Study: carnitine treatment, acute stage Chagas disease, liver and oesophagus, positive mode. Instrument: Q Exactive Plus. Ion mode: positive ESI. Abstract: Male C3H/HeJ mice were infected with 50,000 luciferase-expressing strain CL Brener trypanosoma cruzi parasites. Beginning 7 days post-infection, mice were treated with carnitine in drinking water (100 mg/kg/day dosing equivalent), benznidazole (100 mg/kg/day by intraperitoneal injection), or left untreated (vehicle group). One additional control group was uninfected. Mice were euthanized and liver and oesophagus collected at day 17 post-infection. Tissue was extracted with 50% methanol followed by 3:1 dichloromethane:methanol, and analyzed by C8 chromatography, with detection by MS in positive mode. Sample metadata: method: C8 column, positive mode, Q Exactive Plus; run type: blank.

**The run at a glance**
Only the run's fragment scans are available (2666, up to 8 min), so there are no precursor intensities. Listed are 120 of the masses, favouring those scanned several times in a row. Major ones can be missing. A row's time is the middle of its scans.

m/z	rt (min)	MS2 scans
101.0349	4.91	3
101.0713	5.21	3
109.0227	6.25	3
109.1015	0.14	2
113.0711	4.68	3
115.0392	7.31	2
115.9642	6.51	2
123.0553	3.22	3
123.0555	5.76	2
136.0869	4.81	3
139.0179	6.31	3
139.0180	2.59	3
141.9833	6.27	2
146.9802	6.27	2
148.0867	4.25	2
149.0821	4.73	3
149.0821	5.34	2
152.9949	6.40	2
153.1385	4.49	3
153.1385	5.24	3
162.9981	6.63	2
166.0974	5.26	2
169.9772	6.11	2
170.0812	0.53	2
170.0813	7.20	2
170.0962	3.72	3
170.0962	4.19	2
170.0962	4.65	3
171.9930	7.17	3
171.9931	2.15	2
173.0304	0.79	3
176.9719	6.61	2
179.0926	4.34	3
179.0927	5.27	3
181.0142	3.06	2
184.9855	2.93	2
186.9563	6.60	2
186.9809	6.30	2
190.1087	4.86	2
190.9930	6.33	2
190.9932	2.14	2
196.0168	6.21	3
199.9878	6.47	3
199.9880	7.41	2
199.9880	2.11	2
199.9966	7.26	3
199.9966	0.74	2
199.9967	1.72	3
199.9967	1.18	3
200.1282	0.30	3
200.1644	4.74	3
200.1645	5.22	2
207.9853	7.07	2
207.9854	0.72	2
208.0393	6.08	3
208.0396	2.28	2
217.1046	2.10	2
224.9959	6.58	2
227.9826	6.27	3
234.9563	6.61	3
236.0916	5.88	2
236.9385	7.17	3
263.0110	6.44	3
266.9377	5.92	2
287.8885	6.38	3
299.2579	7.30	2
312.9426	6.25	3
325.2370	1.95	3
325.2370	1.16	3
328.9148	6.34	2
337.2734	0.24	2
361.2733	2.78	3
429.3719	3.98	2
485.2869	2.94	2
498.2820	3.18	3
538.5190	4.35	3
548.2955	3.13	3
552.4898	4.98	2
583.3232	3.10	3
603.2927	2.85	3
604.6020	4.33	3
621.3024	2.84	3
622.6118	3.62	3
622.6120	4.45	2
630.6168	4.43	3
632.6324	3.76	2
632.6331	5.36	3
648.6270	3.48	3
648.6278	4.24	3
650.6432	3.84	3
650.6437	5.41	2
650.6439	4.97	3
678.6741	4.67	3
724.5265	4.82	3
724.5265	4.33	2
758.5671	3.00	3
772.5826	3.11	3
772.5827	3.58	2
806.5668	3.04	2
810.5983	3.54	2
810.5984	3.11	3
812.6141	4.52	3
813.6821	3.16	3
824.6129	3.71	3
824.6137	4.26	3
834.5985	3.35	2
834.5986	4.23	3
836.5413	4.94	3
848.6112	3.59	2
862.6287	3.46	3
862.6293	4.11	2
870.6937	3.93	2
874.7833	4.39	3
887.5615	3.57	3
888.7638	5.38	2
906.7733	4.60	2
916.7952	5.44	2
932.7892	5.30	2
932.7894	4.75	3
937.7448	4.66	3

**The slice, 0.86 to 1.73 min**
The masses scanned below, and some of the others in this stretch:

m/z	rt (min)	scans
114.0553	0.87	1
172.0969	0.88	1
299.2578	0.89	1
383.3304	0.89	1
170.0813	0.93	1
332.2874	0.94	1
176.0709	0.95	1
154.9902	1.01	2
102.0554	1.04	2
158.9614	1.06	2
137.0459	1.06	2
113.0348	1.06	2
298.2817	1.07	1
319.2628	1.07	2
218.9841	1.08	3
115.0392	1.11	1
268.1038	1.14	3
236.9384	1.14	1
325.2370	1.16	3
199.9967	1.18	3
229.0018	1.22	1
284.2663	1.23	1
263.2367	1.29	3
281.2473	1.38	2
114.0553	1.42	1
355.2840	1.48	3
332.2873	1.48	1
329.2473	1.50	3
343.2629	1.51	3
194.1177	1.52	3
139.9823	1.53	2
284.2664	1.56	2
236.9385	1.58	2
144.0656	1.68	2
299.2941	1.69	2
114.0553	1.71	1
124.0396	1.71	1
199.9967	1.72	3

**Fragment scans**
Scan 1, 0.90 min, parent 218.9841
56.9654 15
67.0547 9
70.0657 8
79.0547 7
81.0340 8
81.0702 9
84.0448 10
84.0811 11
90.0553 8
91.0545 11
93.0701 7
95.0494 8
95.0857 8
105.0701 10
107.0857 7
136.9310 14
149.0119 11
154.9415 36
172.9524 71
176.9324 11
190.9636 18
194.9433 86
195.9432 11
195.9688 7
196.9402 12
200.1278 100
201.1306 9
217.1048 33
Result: Reads as inorganic or metal-containing ion. This scan alone may not settle the call. (p = 0.78)

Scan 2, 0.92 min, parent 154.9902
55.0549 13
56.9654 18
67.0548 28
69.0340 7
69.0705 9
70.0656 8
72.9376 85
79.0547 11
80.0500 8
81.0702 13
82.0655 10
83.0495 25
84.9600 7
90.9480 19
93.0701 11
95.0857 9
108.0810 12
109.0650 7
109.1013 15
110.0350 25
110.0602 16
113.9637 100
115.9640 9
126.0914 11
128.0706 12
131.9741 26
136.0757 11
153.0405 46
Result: Likely iron adduct ion: FeC4H7N2O+. (p = 0.94)

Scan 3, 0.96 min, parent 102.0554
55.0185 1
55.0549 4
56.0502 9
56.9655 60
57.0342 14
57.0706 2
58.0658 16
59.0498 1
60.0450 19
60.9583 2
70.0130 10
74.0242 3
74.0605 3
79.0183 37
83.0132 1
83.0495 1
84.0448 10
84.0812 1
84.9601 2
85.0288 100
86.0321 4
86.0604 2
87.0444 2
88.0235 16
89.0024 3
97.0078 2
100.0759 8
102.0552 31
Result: Tentative composition C4H8NO2+. (p = 0.67).
Fragment ions: 56.0502 C3H6N+ (CH2O2 lost) | 57.0342 C3H5O+ (CH3NO lost) | 58.0658 C3H8N+ (CO2 lost) | 60.0450 C2H6NO+ (C2H2O lost) | 84.0448 C4H6NO+ (H2O lost) | 85.0288 C4H5O2+ (NH3 lost) | 102.0552 C4H8NO2+ (precursor)

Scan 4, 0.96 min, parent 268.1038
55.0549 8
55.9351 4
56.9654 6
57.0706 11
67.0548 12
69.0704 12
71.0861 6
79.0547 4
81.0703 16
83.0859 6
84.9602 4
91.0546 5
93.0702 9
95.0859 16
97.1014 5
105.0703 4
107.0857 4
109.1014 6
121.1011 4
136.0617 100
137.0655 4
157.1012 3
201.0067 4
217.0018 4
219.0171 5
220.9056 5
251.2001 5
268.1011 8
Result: Likely Adenosine, Nc1ncnc2c1ncn2C1OC(CO)C(O)C1O or a close isomer (C10H13N5O4, [M+H]+). (p = 0.74).
Candidates for C10H13N5O4 [M+H]+, with the chance of each: Adenosine, Nc1ncnc2c1ncn2C1OC(CO)C(O)C1O (0.37) | none of these (0.63)
Fragment ions: 55.0549 C4H7+ | 57.0706 C4H9+ | 67.0548 C5H7+ | 69.0704 C5H9+ | 71.0861 C5H11+ | 79.0547 C6H7+ | 81.0703 C6H9+ | 83.0859 C6H11+ | 91.0546 C7H7+ | 93.0702 C7H9+ | 95.0859 C7H11+ | 97.1014 C7H13+ | 136.0617 C5H6N5+

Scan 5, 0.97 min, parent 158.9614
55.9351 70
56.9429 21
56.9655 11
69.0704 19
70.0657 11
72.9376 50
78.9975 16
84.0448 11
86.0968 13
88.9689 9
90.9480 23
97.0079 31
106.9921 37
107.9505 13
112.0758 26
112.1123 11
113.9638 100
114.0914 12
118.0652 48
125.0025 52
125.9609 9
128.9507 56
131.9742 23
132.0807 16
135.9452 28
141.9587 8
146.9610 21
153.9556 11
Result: Reads as salt cluster ion. (p = 0.80)

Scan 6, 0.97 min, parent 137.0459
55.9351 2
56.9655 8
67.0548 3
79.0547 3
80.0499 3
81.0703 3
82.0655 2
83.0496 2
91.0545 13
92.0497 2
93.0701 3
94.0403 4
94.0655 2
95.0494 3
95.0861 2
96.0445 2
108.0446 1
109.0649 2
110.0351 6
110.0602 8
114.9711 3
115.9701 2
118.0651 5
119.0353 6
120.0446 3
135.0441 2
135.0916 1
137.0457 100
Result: Likely formula C5H4N4O ([M+H]+, ion C5H5N4O+).

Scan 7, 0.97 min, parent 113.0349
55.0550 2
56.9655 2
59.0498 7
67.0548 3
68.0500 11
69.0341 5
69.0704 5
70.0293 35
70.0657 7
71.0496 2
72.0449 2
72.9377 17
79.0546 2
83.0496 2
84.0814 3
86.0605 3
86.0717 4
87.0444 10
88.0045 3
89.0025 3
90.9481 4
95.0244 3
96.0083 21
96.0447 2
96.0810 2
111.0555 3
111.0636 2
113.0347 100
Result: [M+H]+ of C4H4N2O2; best candidate, uncertain: Uracil, O=c1cc[nH]c(=O)[nH]1.

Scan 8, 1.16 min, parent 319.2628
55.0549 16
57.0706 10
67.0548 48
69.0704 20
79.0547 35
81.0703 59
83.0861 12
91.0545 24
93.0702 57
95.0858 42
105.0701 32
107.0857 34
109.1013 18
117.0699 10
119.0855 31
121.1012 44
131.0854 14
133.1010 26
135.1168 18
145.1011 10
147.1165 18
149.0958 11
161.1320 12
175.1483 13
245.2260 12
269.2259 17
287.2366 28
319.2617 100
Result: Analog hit: FA 20:3;O | [M+H-H2O]+ | delta +14.0157 | +CH2. That gives C21H35O2+. Probably one more CH2 (methylated form or homolog); the site is not known. The scaffold is a hypothesis.
Fragment ions: 55.0549 C4H7+ | 57.0706 C4H9+ | 67.0548 C5H7+ | 69.0704 C5H9+ | 79.0547 C6H7+ | 81.0703 C6H9+ | 83.0861 C6H11+ | 91.0545 C7H7+ | 93.0702 C7H9+ | 95.0858 C7H11+ | 105.0701 C8H9+ | 107.0857 C8H11+ | 109.1013 C8H13+ | 117.0699 C9H9+ | 119.0855 C9H11+ | 121.1012 C9H13+ | 131.0854 C10H11+ | 133.1010 C10H13+ | 135.1168 C10H15+ | 145.1011 C11H13+ | 147.1165 C11H15+ | 149.0958 C10H13O+ | 161.1320 C12H17+ | 175.1483 C13H19+ | 269.2259 C20H29+ | 287.2366 C20H31O+ (CH4O lost) | 319.2617 C21H35O2+ (precursor)

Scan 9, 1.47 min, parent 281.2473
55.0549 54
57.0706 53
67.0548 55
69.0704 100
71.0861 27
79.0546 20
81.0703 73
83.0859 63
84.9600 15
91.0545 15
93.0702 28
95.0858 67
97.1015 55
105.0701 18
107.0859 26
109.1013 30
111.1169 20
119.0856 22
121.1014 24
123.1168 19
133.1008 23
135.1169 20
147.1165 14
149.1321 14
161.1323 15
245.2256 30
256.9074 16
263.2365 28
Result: C18H32O2, [M+H]+: FA 18:2 or an isomer (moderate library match). The chain is known only by its carbons and double bonds.
Fragment ions: 55.0549 C4H7+ | 57.0706 C4H9+ | 67.0548 C5H7+ | 69.0704 C5H9+ | 71.0861 C5H11+ | 79.0546 C6H7+ | 81.0703 C6H9+ | 83.0859 C6H11+ | 91.0545 C7H7+ | 93.0702 C7H9+ | 95.0858 C7H11+ | 97.1015 C7H13+ | 105.0701 C8H9+ | 107.0859 C8H11+ | 109.1013 C8H13+ | 111.1169 C8H15+ | 119.0856 C9H11+ | 121.1014 C9H13+ | 123.1168 C9H15+ | 133.1008 C10H13+ | 135.1169 C10H15+ | 147.1165 C11H15+ | 149.1321 C11H17+ | 263.2365 C18H31O+ (H2O lost)

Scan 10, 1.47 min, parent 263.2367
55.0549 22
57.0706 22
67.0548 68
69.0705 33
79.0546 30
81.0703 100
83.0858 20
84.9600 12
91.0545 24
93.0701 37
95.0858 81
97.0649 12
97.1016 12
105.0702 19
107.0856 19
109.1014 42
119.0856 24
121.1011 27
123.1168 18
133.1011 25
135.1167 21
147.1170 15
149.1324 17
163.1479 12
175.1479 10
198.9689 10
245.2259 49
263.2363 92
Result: Ion formula C18H31O+; adduct and structure open. (p = 1.00).
Fragment ions: 55.0549 C4H7+ | 57.0706 C4H9+ | 67.0548 C5H7+ | 69.0705 C5H9+ | 79.0546 C6H7+ | 81.0703 C6H9+ | 83.0858 C6H11+ | 91.0545 C7H7+ | 93.0701 C7H9+ | 95.0858 C7H11+ | 97.0649 C6H9O+ | 97.1016 C7H13+ | 105.0702 C8H9+ | 107.0856 C8H11+ | 109.1014 C8H13+ | 119.0856 C9H11+ | 121.1011 C9H13+ | 123.1168 C9H15+ | 133.1011 C10H13+ | 135.1167 C10H15+ | 147.1170 C11H15+ | 149.1324 C11H17+ | 163.1479 C12H19+ | 175.1479 C13H19+ (C5H12O lost) | 245.2259 C18H29+ (H2O lost) | 263.2363 C18H31O+ (precursor)

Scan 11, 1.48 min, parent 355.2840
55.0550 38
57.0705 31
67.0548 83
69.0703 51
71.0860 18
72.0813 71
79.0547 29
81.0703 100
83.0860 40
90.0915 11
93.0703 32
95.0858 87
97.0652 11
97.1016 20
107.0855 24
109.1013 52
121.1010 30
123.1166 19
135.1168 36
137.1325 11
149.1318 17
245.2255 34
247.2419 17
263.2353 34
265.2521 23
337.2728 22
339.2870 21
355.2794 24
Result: Likely formula C21H38O4 ([M+H]+, ion C21H39O4+). (p = 0.93).
Fragment ions: 55.0550 C4H7+ | 57.0705 C4H9+ | 67.0548 C5H7+ | 69.0703 C5H9+ | 71.0860 C5H11+ | 79.0547 C6H7+ | 81.0703 C6H9+ | 83.0860 C6H11+ | 93.0703 C7H9+ | 95.0858 C7H11+ | 97.0652 C6H9O+ | 97.1016 C7H13+ | 107.0855 C8H11+ | 109.1013 C8H13+ | 121.1010 C9H13+ | 123.1166 C9H15+ | 135.1168 C10H15+ | 137.1325 C10H17+ | 149.1318 C11H17+ | 247.2419 C18H31+ | 265.2521 C18H33O+ (C3H6O3 lost)

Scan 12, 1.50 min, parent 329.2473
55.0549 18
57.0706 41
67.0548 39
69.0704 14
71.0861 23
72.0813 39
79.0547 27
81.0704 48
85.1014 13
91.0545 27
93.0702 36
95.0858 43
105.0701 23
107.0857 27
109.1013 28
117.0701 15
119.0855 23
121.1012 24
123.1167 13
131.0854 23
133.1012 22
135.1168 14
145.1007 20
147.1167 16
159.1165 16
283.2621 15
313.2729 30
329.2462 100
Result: Ion formula C22H33O2+; adduct and structure open. (p = 1.00).
Fragment ions: 55.0549 C4H7+ | 57.0706 C4H9+ | 67.0548 C5H7+ | 69.0704 C5H9+ | 71.0861 C5H11+ | 79.0547 C6H7+ | 81.0704 C6H9+ | 85.1014 C6H13+ | 91.0545 C7H7+ | 93.0702 C7H9+ | 95.0858 C7H11+ | 105.0701 C8H9+ | 107.0857 C8H11+ | 109.1013 C8H13+ | 117.0701 C9H9+ | 119.0855 C9H11+ | 121.1012 C9H13+ | 123.1167 C9H15+ | 131.0854 C10H11+ | 133.1012 C10H13+ | 135.1168 C10H15+ | 145.1007 C11H13+ | 147.1167 C11H15+ | 159.1165 C12H15+ | 329.2462 C22H33O2+ (precursor)

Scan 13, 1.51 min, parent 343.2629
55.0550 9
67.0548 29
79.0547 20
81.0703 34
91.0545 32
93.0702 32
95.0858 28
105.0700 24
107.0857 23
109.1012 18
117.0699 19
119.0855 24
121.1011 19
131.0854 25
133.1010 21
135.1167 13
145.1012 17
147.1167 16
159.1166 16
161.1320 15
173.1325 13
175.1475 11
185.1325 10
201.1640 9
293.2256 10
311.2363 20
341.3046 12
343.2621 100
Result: Ion formula C23H35O2+; adduct and structure open. (p = 1.00).
Fragment ions: 55.0550 C4H7+ | 67.0548 C5H7+ | 79.0547 C6H7+ | 81.0703 C6H9+ | 91.0545 C7H7+ | 93.0702 C7H9+ | 95.0858 C7H11+ | 105.0700 C8H9+ | 107.0857 C8H11+ | 109.1012 C8H13+ | 117.0699 C9H9+ | 119.0855 C9H11+ | 121.1011 C9H13+ | 131.0854 C10H11+ | 133.1010 C10H13+ | 135.1167 C10H15+ | 145.1012 C11H13+ | 147.1167 C11H15+ | 159.1166 C12H15+ | 161.1320 C12H17+ | 173.1325 C13H17+ | 175.1475 C13H19+ | 185.1325 C14H17+ | 201.1640 C15H21+ | 311.2363 C22H31O+ (CH4O lost) | 343.2621 C23H35O2+ (precursor)

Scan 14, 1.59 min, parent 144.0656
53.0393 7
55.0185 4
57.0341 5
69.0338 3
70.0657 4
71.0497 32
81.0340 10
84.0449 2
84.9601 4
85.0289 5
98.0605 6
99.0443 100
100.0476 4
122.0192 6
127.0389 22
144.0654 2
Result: Ion formula C6H10NO3+; adduct and structure open. (p = 1.00).
Fragment ions: 53.0393 C4H5+ (C2H5NO3 lost) | 55.0185 C3H3O+ (C3H7NO2 lost) | 57.0341 C3H5O+ (C3H5NO2 lost) | 71.0497 C4H7O+ (C2H3NO2 lost) | 81.0340 C5H5O+ (CH5NO2 lost) | 85.0289 C4H5O2+ (C2H5NO lost) | 99.0443 C5H7O2+ (CH3NO lost) | 127.0389 C6H7O3+ (NH3 lost) | 144.0654 C6H10NO3+ (precursor)

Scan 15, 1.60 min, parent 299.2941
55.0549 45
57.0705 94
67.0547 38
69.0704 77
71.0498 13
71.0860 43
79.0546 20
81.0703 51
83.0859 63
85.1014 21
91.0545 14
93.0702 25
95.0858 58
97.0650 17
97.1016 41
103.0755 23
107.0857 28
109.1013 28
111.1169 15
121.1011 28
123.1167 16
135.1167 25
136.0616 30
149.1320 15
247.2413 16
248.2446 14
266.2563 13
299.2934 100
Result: Likely formula C19H38O2 ([M+H]+, ion C19H39O2+). (p = 0.98).
Fragment ions: 55.0549 C4H7+ | 57.0705 C4H9+ | 67.0547 C5H7+ | 69.0704 C5H9+ | 71.0498 C4H7O+ | 71.0860 C5H11+ | 79.0546 C6H7+ | 81.0703 C6H9+ | 83.0859 C6H11+ | 85.1014 C6H13+ | 93.0702 C7H9+ | 95.0858 C7H11+ | 97.0650 C6H9O+ | 97.1016 C7H13+ | 103.0755 C5H11O2+ | 107.0857 C8H11+ | 109.1013 C8H13+ | 111.1169 C8H15+ | 121.1011 C9H13+ | 123.1167 C9H15+ | 135.1167 C10H15+ | 149.1320 C11H17+ | 299.2934 C19H39O2+ (precursor)

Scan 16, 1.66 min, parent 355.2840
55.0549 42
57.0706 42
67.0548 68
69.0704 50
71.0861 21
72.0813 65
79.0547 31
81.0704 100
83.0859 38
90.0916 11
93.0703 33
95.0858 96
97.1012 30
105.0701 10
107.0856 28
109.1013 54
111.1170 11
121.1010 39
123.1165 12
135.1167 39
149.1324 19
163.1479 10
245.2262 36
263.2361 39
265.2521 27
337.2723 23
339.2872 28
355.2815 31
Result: Likely formula C21H38O4 ([M+H]+, ion C21H39O4+). (p = 0.93). Class: Fatty Acyls.
Fragment ions: 55.0549 C4H7+ | 57.0706 C4H9+ | 67.0548 C5H7+ | 69.0704 C5H9+ | 71.0861 C5H11+ | 79.0547 C6H7+ | 81.0704 C6H9+ | 83.0859 C6H11+ | 93.0703 C7H9+ | 95.0858 C7H11+ | 97.1012 C7H13+ | 105.0701 C8H9+ | 107.0856 C8H11+ | 109.1013 C8H13+ | 111.1170 C8H15+ | 121.1010 C9H13+ | 123.1165 C9H15+ | 135.1167 C10H15+ | 149.1324 C11H17+ | 163.1479 C12H19+ | 245.2262 C18H29+ | 265.2521 C18H33O+ (C3H6O3 lost) | 355.2815 C21H39O4+ (precursor)

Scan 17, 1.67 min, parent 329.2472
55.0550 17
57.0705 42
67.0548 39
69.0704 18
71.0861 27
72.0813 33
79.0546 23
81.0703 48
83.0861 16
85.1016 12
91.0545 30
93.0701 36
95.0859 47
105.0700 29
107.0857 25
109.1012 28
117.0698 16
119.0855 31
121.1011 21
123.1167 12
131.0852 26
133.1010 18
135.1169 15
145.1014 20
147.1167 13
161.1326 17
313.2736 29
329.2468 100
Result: Ion formula C22H33O2+; adduct and structure open. (p = 1.00).
Fragment ions: 55.0550 C4H7+ | 57.0705 C4H9+ | 67.0548 C5H7+ | 69.0704 C5H9+ | 71.0861 C5H11+ | 79.0546 C6H7+ | 81.0703 C6H9+ | 83.0861 C6H11+ | 85.1016 C6H13+ | 91.0545 C7H7+ | 93.0701 C7H9+ | 95.0859 C7H11+ | 105.0700 C8H9+ | 107.0857 C8H11+ | 109.1012 C8H13+ | 117.0698 C9H9+ | 119.0855 C9H11+ | 121.1011 C9H13+ | 123.1167 C9H15+ | 131.0852 C10H11+ | 133.1010 C10H13+ | 135.1169 C10H15+ | 145.1014 C11H13+ | 147.1167 C11H15+ | 161.1326 C12H17+ | 329.2468 C22H33O2+ (precursor)

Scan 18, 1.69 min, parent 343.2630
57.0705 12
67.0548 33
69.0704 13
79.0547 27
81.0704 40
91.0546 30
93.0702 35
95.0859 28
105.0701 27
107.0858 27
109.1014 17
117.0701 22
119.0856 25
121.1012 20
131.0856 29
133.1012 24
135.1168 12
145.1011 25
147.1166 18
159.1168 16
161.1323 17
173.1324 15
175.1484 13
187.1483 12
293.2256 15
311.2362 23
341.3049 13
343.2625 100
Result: Ion formula C23H35O2+; adduct and structure open. (p = 1.00). Class: Fatty Acyls.
Fragment ions: 57.0705 C4H9+ | 67.0548 C5H7+ | 69.0704 C5H9+ | 79.0547 C6H7+ | 81.0704 C6H9+ | 91.0546 C7H7+ | 93.0702 C7H9+ | 95.0859 C7H11+ | 105.0701 C8H9+ | 107.0858 C8H11+ | 109.1014 C8H13+ | 117.0701 C9H9+ | 119.0856 C9H11+ | 121.1012 C9H13+ | 131.0856 C10H11+ | 133.1012 C10H13+ | 135.1168 C10H15+ | 145.1011 C11H13+ | 147.1166 C11H15+ | 159.1168 C12H15+ | 161.1323 C12H17+ | 173.1324 C13H17+ | 175.1484 C13H19+ | 187.1483 C14H19+ | 343.2625 C23H35O2+ (precursor)

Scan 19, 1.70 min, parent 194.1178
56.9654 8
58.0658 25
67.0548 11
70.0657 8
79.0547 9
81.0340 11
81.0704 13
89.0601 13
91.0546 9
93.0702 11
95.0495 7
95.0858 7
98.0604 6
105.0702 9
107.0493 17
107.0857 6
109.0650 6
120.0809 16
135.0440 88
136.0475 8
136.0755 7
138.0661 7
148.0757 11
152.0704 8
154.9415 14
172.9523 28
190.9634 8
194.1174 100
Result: Ion formula C11H16NO2+; adduct and structure open. (p = 0.91).
Fragment ions: 58.0658 C3H8N+ | 67.0548 C5H7+ | 70.0657 C4H8N+ | 79.0547 C6H7+ | 81.0340 C5H5O+ | 81.0704 C6H9+ | 91.0546 C7H7+ | 93.0702 C7H9+ | 95.0495 C6H7O+ (C5H9NO lost) | 95.0858 C7H11+ (C4H5NO2 lost) | 98.0604 C5H8NO+ (C6H8O lost) | 105.0702 C8H9+ (C3H7NO2 lost) | 107.0493 C7H7O+ (C4H9NO lost) | 107.0857 C8H11+ (C3H5NO2 lost) | 109.0650 C7H9O+ (C4H7NO lost) | 120.0809 C8H10N+ (C3H6O2 lost) | 135.0440 C8H7O2+ (C3H9N lost) | 136.0755 C8H10NO+ (C3H6O lost) | 148.0757 C9H10NO+ (C2H6O lost) | 152.0704 C8H10NO2+ (C3H6 lost) | 194.1174 C11H16NO2+ (precursor)

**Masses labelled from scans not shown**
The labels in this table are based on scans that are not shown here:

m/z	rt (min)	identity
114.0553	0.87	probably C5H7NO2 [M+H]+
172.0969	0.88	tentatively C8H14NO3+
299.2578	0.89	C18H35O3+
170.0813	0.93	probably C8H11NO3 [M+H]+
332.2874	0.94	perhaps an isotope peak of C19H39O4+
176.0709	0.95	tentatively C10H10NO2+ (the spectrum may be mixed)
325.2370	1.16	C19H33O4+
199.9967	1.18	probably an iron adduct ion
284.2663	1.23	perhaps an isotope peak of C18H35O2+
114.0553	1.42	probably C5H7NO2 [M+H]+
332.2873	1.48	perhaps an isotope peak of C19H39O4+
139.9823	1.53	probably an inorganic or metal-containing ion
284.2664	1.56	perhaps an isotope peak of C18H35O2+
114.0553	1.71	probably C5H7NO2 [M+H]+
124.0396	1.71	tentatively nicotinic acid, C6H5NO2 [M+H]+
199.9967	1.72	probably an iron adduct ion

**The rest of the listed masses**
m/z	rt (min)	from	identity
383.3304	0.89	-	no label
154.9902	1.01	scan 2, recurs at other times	probably an iron adduct ion (perhaps background, or a peak's tail)
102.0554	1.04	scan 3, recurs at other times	tentatively C4H8NO2+ (perhaps background, or a peak's tail)
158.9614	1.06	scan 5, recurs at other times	probably a salt cluster ion (perhaps background, or a peak's tail)
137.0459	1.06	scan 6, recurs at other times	probably C5H4N4O [M+H]+ (perhaps background, or a peak's tail)
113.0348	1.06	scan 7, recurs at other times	tentatively Uracil, C4H4N2O2 [M+H]+ (perhaps background, or a peak's tail)
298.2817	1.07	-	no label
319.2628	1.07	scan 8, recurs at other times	C21H35O2+ (perhaps background, or a peak's tail)
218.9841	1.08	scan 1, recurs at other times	probably an inorganic or metal-containing ion (perhaps background, or a peak's tail)
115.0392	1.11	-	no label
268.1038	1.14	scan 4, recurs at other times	likely Adenosine or an isomer, C10H13N5O4 [M+H]+ (perhaps background, or a peak's tail)
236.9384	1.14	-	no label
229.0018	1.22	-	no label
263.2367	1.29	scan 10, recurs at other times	C18H31O+ (perhaps background, or a peak's tail)
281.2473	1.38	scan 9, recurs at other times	tentatively FA 18:2 or an isomer, C18H32O2 [M+H]+ (perhaps background, or a peak's tail)
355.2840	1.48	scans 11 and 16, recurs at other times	probably C21H38O4 [M+H]+ (perhaps background, or a peak's tail)
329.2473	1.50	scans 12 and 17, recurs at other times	C22H33O2+ (perhaps background, or a peak's tail)
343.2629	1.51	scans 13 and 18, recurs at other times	C23H35O2+ (perhaps background, or a peak's tail)
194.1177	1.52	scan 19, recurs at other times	C11H16NO2+ (perhaps background, or a peak's tail)
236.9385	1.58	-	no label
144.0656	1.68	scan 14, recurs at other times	C6H10NO3+ (perhaps background, or a peak's tail)
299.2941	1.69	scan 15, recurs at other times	probably C19H38O2 [M+H]+ (perhaps background, or a peak's tail)